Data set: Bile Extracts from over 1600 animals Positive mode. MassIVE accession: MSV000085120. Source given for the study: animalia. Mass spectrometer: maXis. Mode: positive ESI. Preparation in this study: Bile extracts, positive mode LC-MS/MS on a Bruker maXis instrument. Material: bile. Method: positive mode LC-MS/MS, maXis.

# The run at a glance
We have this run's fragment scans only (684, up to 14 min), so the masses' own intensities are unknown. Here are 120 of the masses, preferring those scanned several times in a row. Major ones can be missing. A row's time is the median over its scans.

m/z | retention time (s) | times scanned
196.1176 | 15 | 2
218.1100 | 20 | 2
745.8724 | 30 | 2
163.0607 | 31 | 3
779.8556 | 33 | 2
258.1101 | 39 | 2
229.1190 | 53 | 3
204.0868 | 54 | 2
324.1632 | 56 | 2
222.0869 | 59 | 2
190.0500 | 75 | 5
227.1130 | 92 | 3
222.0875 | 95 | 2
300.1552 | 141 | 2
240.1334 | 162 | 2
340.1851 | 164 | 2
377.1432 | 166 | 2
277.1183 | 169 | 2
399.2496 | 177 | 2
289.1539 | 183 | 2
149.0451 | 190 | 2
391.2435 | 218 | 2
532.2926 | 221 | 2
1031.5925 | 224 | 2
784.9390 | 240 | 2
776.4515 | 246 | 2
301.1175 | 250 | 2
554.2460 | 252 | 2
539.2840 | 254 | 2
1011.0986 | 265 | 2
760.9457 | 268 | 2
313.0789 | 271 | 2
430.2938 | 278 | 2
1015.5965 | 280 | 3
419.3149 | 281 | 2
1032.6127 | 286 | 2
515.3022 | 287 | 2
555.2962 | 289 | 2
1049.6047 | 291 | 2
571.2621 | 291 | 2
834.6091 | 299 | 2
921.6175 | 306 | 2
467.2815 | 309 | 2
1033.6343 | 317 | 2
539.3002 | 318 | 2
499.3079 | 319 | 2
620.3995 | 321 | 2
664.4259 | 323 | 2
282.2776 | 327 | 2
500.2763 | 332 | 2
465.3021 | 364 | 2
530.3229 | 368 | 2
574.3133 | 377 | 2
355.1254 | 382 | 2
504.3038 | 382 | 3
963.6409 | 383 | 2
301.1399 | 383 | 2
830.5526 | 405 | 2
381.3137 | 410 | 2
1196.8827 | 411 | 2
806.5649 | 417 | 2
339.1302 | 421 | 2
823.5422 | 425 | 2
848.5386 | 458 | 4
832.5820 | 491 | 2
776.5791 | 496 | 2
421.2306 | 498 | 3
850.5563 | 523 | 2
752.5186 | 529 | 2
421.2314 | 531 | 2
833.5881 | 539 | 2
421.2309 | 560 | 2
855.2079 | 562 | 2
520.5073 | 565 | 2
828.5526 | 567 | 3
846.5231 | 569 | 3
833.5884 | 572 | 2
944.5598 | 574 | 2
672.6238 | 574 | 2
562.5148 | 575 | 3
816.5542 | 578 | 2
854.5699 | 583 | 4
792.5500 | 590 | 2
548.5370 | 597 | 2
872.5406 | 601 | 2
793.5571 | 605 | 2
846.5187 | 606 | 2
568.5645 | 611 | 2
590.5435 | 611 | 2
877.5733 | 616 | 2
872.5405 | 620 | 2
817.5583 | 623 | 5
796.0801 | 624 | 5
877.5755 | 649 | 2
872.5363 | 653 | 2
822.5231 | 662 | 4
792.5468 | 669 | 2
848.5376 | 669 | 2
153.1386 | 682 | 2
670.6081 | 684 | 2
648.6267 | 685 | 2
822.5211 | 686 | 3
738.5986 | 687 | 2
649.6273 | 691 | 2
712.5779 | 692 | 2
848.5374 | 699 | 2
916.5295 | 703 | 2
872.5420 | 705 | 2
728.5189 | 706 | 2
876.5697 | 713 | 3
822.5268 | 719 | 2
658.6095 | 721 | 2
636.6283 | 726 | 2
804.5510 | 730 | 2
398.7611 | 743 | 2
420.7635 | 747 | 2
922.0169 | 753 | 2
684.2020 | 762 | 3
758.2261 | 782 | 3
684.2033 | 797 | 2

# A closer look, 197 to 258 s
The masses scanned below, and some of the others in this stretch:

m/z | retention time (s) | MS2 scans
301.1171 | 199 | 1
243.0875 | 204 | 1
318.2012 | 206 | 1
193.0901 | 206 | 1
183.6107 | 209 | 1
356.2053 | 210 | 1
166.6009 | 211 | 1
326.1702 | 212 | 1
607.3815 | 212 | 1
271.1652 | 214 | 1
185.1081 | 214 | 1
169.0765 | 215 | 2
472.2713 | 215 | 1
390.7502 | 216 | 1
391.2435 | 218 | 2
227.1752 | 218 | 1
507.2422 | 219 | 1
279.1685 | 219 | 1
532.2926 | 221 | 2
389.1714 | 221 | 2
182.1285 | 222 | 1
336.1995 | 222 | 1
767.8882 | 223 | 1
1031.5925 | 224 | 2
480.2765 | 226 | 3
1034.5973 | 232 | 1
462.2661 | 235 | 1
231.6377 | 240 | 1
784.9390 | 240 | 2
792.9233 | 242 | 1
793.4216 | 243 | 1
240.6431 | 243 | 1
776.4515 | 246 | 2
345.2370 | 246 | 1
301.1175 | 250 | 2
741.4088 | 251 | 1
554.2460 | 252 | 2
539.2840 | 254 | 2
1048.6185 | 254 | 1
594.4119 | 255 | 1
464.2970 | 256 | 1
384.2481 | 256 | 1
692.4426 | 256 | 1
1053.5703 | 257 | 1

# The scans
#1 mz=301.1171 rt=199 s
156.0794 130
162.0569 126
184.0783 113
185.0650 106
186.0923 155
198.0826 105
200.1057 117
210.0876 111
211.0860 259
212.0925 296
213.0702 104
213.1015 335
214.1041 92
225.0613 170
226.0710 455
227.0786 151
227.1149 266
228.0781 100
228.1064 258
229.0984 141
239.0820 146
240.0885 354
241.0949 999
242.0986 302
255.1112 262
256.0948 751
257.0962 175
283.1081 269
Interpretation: Composition C16H17N2O4+; not identified further. (p = 1.00).
Candidates for C16H16N2O4 [M+H]+, with the chance of each:
  C=CC1=C(C)C(=CC2=NC(=O)C(CCC(=O)O)=C2C)NC1=O, p=0.14
  CCc1cc(=O)n(C)c2c1C(=O)C1=C(NC(O)C=C1C)C2=O, p=0.04
  none of these, p=0.82
Peaks:
  m/z 156.0794 C11H10N+
  m/z 186.0923 C12H12NO+
  m/z 200.1057 C13H14NO+
  m/z 211.0860 C13H11N2O+ loss of C3H6O3
  m/z 212.0925 C10H14NO4+ loss of C6H3N
  m/z 213.1015 C13H13N2O+ loss of C3H4O3
  m/z 229.0984 C13H13N2O2+ loss of C3H4O2
  m/z 239.0820 C14H11N2O2+ loss of C2H6O2
  m/z 241.0949 C14H13N2O2+ loss of C2H4O2
  m/z 255.1112 C15H15N2O2+ loss of CH2O2
  m/z 256.0948 C15H14NO3+ loss of CH3NO
  m/z 283.1081 C16H15N2O3+ loss of H2O

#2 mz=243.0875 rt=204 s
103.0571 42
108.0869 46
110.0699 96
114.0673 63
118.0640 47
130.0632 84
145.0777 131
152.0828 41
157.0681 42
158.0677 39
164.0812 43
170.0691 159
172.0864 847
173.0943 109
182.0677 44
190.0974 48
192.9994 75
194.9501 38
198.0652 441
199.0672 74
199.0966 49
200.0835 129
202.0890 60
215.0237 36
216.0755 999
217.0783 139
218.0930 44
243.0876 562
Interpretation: Tentative: lumichrome (C12H10N4O2, [M+H]+), Cc1cc2nc3[nH]c(=O)[nH]c(=O)c3nc2cc1C, or a close isomer.
Peaks:
  m/z 118.0640 C8H8N+
  m/z 130.0632 C9H8N+
  m/z 172.0864 C10H10N3+ loss of C2HNO2
  m/z 198.0652 C11H8N3O+ loss of CH3NO
  m/z 199.0966 C11H11N4+ loss of CO2
  m/z 200.0835 C11H10N3O+ loss of HNCO
  m/z 216.0755 C11H10N3O2+ loss of HCN
  m/z 243.0876 C12H11N4O2+ (precursor)

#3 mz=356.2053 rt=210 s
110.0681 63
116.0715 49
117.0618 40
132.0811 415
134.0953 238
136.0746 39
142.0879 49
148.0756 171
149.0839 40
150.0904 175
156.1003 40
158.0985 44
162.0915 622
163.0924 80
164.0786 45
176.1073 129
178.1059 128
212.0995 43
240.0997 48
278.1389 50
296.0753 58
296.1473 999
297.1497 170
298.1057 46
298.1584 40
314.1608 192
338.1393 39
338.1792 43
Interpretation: Losses from the precursor: C3H6 to 314.1608. Ranked ion formulas (unconfirmed): C18H30NO6+ 0.68. Assuming C18H30NO6+: assigned product ions: 314.1608 C15H24NO6+, 296.1473 C15H22NO5+, 278.1389 C15H20NO4+, 240.0997 C15H14NO2+, 178.1059 C7H16NO4+, 176.1073 C11H14NO+, 162.0915 C10H12NO+, 156.1003 C8H14NO2+, 150.0904 C9H12NO+. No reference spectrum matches.

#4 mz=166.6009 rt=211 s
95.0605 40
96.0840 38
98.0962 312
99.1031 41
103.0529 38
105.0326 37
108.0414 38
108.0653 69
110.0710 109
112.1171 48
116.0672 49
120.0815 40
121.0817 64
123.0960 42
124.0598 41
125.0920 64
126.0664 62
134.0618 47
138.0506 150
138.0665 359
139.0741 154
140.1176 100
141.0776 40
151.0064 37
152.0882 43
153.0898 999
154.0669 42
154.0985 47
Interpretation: No confident formula. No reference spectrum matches.

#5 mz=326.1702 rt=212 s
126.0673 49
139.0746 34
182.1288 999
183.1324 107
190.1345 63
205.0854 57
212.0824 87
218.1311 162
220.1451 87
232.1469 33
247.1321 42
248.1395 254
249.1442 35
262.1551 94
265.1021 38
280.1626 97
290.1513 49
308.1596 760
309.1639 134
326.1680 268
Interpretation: Best ion formula, uncertain: C15H24N3O5+. (p = 0.56).
Peaks:
  m/z 182.1288 C9H16N3O+
  m/z 190.1345 C11H16N3+
  m/z 205.0854 C12H13O3+
  m/z 212.0824 C12H10N3O+
  m/z 220.1451 C12H18N3O+
  m/z 248.1395 C13H18N3O2+ loss of C2H6O3
  m/z 262.1551 C14H20N3O2+ loss of CH2O2 + H2O
  m/z 280.1626 C14H22N3O3+ loss of CH2O2
  m/z 290.1513 C15H20N3O3+ loss of 2 H2O
  m/z 308.1596 C15H22N3O4+ loss of H2O
  m/z 326.1680 C15H24N3O5+ (precursor)

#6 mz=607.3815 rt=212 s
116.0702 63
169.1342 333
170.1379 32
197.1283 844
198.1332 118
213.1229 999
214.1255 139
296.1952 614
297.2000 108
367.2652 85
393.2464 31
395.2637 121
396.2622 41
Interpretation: [M+H]+ of C30H50N6O7; a weak lead is CC(C)C(NC(=O)C1CCCN1)C(=O)NC(C(=O)NC(C(=O)N1CCCC1C(=O)N1CCCC1C(=O)O)C(C)C)C(C)C or something close to it. (p = 0.64).
Peaks:
  m/z 116.0702 C5H10NO2+
  m/z 169.1342 C9H17N2O+
  m/z 197.1283 C10H17N2O2+
  m/z 213.1229 C10H17N2O3+

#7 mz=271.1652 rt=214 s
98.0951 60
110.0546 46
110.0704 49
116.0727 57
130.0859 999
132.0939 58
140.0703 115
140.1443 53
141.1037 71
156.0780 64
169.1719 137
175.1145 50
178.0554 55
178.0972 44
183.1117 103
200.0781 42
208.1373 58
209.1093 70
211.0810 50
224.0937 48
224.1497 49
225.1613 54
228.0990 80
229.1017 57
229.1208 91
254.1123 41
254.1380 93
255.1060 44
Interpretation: Best ion formula, uncertain: C13H23N2O4+. (p = 0.54).
Peaks:
  m/z 98.0951 C6H12N+
  m/z 130.0859 C6H12NO2+
  m/z 140.0703 C7H10NO2+
  m/z 140.1443 C9H18N+
  m/z 141.1037 C7H13N2O+
  m/z 183.1117 C9H15N2O2+ loss of C4H8O2
  m/z 225.1613 C12H21N2O2+ loss of CH2O2
  m/z 254.1380 C13H20NO4+ loss of NH3

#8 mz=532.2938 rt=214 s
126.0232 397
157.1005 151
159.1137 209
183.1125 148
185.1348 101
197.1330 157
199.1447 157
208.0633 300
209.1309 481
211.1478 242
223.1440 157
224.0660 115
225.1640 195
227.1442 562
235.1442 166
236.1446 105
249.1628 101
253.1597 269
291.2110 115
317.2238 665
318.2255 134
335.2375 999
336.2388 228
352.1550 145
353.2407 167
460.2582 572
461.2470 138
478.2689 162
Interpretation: Ion C26H46NO8S+, likely [M+H]+ of C26H45NO8S; structure open. (p = 0.96).
Candidates for C26H45NO8S [M+H]+, with the chance of each:
  CC(CCC(=O)NCCS(=O)(=O)O)C1CCC2(O)C3C(O)CC4CC(O)CC(O)C4(C)C3CCC12C, p=0.04
  CC(CCC(=O)NCCS(=O)(=O)O)C1CCC2C3C(O)C(O)C4CC(O)CCC4(C)C3CC(O)C12C (in silico), p=0.03
  CC(CCC(=O)NCCS(=O)(=O)O)C1CCC2C3C(O)CC4CC(O)CC(O)C4(C)C3CC(O)C12C (in silico), p=0.03
  none of these, p=0.90
Peaks:
  m/z 126.0232 C2H8NO3S+
  m/z 157.1005 C12H13+
  m/z 185.1348 C11H21S+
  m/z 197.1330 C15H17+
  m/z 208.0633 C7H14NO4S+
  m/z 209.1309 C16H17+
  m/z 211.1478 C16H19+
  m/z 225.1640 C17H21+
  m/z 249.1628 C19H21+
  m/z 317.2238 C24H29+

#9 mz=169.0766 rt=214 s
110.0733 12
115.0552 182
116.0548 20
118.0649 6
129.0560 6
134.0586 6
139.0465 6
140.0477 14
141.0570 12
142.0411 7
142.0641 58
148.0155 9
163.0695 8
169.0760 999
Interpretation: Ion C11H9N2+, likely [M+H]+ of C11H8N2; structure open. (p = 0.86).
Candidates for C11H8N2 [M+H]+, with the chance of each:
  Norharman, c1ccc2c(c1)[nH]c1cnccc12, p=0.06
  Carboline, c1ccc2c(c1)[nH]c1ncccc12, p=0.05
  none of these, p=0.89
Peaks:
  m/z 115.0552 C9H7+ loss of C2H2N2
  m/z 140.0477 C10H6N+ loss of CH3N
  m/z 142.0641 C10H8N+ loss of HCN
  m/z 169.0760 C11H9N2+ (precursor)

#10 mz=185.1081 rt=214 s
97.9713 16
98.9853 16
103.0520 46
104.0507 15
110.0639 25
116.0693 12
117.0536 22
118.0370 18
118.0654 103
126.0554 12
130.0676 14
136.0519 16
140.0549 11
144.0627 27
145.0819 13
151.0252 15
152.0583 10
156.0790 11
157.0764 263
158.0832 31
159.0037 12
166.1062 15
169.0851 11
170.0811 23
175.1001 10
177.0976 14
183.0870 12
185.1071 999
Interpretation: Best ion formula, uncertain: C12H13N2+. The call may need more than this one scan. (p = 0.61).
Peaks:
  m/z 104.0507 C7H6N+ loss of C5H7N
  m/z 118.0654 C8H8N+ loss of C4H5N
  m/z 156.0790 C11H10N+ loss of CH3N
  m/z 157.0764 C10H9N2+ loss of C2H4
  m/z 185.1071 C12H13N2+ (precursor)

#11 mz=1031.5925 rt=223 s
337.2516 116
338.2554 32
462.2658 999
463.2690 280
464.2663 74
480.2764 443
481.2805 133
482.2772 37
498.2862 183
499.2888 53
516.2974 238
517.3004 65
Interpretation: Composition C52H91N2O14S2+; not identified further. (p = 1.00)

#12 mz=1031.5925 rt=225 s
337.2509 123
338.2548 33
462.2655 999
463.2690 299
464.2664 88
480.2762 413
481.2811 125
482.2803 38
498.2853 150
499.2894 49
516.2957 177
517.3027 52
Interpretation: Composition C52H91N2O14S2+; not identified further. (p = 1.00)

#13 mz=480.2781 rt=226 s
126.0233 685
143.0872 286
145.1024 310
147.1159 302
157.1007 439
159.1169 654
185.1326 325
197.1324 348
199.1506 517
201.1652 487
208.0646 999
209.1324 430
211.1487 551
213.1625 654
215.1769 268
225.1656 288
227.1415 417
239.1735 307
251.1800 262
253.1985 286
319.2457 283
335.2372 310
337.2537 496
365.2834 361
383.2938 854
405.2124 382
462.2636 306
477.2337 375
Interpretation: Best ion formula, uncertain: C26H42NO5S+. (p = 0.87).
Peaks:
  m/z 126.0233 C2H8NO3S+
  m/z 143.0872 C8H15S+
  m/z 145.1024 C11H13+
  m/z 147.1159 C11H15+
  m/z 157.1007 C12H13+
  m/z 159.1169 C12H15+
  m/z 185.1326 C14H17+
  m/z 197.1324 C15H17+
  m/z 199.1506 C12H23S+
  m/z 208.0646 C7H14NO4S+
  m/z 209.1324 C16H17+
  m/z 211.1487 C16H19+
  m/z 213.1625 C16H21+
  m/z 215.1769 C16H23+
  m/z 227.1415 C16H19O+
  m/z 253.1985 C16H29S+
  m/z 365.2834 C23H41OS+
  m/z 383.2938 C26H39O2+ loss of H3NO3S
  m/z 462.2636 C26H40NO4S+ loss of H2O

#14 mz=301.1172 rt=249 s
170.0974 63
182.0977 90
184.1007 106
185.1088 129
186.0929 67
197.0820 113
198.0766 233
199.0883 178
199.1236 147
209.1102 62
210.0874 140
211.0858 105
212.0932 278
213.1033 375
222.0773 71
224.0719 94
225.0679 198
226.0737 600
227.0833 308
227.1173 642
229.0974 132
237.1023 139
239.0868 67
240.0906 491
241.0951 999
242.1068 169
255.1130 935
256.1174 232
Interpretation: Ion C16H17N2O4+, likely [M+H]+ of C16H16N2O4; structure open. (p = 0.86).
Peaks:
  m/z 170.0974 C12H12N+
  m/z 182.0977 C13H12N+
  m/z 185.1088 C12H13N2+
  m/z 186.0929 C12H12NO+
  m/z 197.0820 C10H13O4+
  m/z 198.0766 C9H12NO4+
  m/z 199.0883 C12H11N2O+
  m/z 199.1236 C13H15N2+
  m/z 211.0858 C13H11N2O+ loss of C3H6O3
  m/z 212.0932 C10H14NO4+ loss of C6H3N
  m/z 213.1033 C13H13N2O+ loss of C3H4O3
  m/z 222.0773 C11H12NO4+ loss of C5H5N
  m/z 224.0719 C14H10NO2+ loss of C2H7NO2
  m/z 225.0679 C13H9N2O2+ loss of C3H8O2
  m/z 227.0833 C13H11N2O2+ loss of C3H6O2
  m/z 227.1173 C14H15N2O+ loss of C2H2O3
  m/z 229.0974 C13H13N2O2+ loss of C3H4O2
  m/z 237.1023 C15H13N2O+ loss of CH2O2 + H2O
  m/z 241.0951 C14H13N2O2+ loss of C2H4O2
  m/z 255.1130 C15H15N2O2+ loss of CH2O2

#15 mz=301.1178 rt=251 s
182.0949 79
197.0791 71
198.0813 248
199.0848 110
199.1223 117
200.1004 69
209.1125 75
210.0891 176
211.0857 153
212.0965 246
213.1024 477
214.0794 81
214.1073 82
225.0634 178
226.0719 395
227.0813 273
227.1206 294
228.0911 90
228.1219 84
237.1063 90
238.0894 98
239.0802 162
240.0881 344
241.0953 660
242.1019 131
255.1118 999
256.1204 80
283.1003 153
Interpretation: Ion C16H17N2O4+, likely [M+H]+ of C16H16N2O4; structure open. (p = 0.86).
Peaks:
  m/z 182.0949 C13H12N+
  m/z 197.0791 C10H13O4+
  m/z 199.1223 C13H15N2+
  m/z 211.0857 C13H11N2O+ loss of C3H6O3
  m/z 213.1024 C13H13N2O+ loss of C3H4O3
  m/z 225.0634 C13H9N2O2+ loss of C3H8O2
  m/z 227.0813 C13H11N2O2+ loss of C3H6O2
  m/z 239.0802 C14H11N2O2+ loss of C2H6O2
  m/z 241.0953 C14H13N2O2+ loss of C2H4O2
  m/z 255.1118 C15H15N2O2+ loss of CH2O2

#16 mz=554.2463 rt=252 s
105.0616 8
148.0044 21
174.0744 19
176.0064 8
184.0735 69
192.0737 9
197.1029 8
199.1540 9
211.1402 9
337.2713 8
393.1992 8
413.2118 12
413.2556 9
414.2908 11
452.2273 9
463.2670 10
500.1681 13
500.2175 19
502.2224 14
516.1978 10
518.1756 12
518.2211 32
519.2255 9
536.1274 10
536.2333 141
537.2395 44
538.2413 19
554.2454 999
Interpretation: Losses from the precursor: H2O to 536.2333, 3 H2O to 500.2175. Ranked ion formulas (unconfirmed): C27H37N3NaO8+ 0.45. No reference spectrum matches.

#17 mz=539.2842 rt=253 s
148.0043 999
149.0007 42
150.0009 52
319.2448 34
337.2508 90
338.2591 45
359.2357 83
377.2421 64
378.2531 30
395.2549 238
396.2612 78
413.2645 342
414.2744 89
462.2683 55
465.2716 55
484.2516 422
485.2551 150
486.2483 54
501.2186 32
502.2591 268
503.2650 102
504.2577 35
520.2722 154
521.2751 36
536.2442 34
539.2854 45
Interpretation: Likely Taurocholic acid, CC(CCC(=O)NCCS(=O)(=O)O)C1CCC2C3C(O)CC4CC(O)CCC4(C)C3CC(O)C12C or a close isomer (C26H45NO7S, [M+Na]+). The selected precursor is its M+1 isotope peak. (p = 0.79)

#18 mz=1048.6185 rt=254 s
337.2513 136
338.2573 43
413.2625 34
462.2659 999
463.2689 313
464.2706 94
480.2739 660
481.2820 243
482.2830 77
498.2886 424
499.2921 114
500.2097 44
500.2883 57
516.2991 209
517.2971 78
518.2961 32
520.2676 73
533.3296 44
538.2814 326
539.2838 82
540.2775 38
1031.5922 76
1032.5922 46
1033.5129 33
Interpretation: Composition C52H94N3O14S2+; not identified further. This ion alone may not settle the call. (p = 0.98).
Peaks:
  m/z 1031.5922 C52H91N2O14S2+ loss of NH3
  m/z 1032.5922 C51H90N3O14S2+ loss of CH4

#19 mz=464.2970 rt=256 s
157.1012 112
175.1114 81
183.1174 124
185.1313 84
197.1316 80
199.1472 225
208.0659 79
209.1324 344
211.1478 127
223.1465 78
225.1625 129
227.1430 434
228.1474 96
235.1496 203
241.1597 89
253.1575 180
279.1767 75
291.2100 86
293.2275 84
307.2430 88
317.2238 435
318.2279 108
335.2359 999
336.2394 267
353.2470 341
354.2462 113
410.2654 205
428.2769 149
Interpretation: Composition C26H42NO6+; not identified further. (p = 1.00).
Peaks:
  m/z 157.1012 C12H13+
  m/z 175.1114 C12H15O+
  m/z 183.1174 C14H15+
  m/z 185.1313 C14H17+
  m/z 197.1316 C15H17+
  m/z 199.1472 C15H19+
  m/z 209.1324 C16H17+
  m/z 211.1478 C16H19+
  m/z 223.1465 C17H19+
  m/z 225.1625 C17H21+
  m/z 227.1430 C16H19O+
  m/z 235.1496 C18H19+
  m/z 241.1597 C17H21O+
  m/z 253.1575 C18H21O+
  m/z 307.2430 C23H31+
  m/z 317.2238 C24H29+
  m/z 335.2359 C24H31O+
  m/z 353.2470 C24H33O2+
  m/z 354.2462 C23H32NO2+
  m/z 428.2769 C26H38NO4+ loss of 2 H2O

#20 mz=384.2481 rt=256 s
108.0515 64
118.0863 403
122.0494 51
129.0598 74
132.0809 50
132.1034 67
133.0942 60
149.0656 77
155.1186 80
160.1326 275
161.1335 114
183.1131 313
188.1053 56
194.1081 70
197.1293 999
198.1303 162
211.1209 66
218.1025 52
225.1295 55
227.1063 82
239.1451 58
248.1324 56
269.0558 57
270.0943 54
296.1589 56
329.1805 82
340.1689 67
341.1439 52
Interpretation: Best ion formula, uncertain: C22H35NNaO3+. This ion alone may not settle the call. (p = 0.59).
Peaks:
  m/z 118.0863 C5H12NO2+
  m/z 132.0809 C9H10N+
  m/z 132.1034 C6H14NO2+
  m/z 160.1326 C8H18NO2+
  m/z 227.1063 C13H16NaO2+
  m/z 296.1589 C17H23NNaO2+ loss of C5H12O

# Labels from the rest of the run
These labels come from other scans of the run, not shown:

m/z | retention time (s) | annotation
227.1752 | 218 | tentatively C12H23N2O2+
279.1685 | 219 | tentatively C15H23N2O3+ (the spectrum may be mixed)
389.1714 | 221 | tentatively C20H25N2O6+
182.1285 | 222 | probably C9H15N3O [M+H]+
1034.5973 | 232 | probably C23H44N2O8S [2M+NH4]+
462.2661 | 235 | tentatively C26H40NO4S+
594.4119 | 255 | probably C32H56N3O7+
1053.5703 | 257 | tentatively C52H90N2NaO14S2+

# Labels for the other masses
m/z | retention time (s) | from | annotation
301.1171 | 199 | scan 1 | C16H17N2O4+
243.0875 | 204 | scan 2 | tentatively lumichrome or an isomer, C12H10N4O2 [M+H]+
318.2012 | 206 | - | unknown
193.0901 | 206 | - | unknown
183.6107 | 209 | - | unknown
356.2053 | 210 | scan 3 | unknown
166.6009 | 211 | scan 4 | unknown
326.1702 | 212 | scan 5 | tentatively C15H24N3O5+
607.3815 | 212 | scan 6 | tentatively CC(C)C(NC(=O)C1CCCN1)C(=O)NC(C(=O)NC(C(=O)N1CCCC1C(=O)N1CCCC1C(=O)O)C(C)C)C(C)C or an isomer, C30H50N6O7 [M+H]+
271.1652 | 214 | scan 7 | tentatively C13H23N2O4+
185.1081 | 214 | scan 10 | tentatively C12H13N2+
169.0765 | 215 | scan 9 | probably C11H8N2 [M+H]+
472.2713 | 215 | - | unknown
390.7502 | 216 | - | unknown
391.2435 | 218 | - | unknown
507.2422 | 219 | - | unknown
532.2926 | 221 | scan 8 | probably C26H45NO8S [M+H]+
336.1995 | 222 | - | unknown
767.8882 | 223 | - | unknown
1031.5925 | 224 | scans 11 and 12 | C52H91N2O14S2+
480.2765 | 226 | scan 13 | tentatively C26H42NO5S+
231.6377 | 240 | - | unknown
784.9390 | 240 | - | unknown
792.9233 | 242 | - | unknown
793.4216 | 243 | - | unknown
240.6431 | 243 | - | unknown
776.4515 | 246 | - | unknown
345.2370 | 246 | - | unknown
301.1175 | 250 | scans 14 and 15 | probably C16H16N2O4 [M+H]+
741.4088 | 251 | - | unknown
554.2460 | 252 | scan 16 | unknown
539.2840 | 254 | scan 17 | perhaps an isotope peak of C26H45NNaO7S+
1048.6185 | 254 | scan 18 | probably C52H94N3O14S2+
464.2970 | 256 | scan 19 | C26H42NO6+
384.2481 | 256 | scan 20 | tentatively C22H35NNaO3+
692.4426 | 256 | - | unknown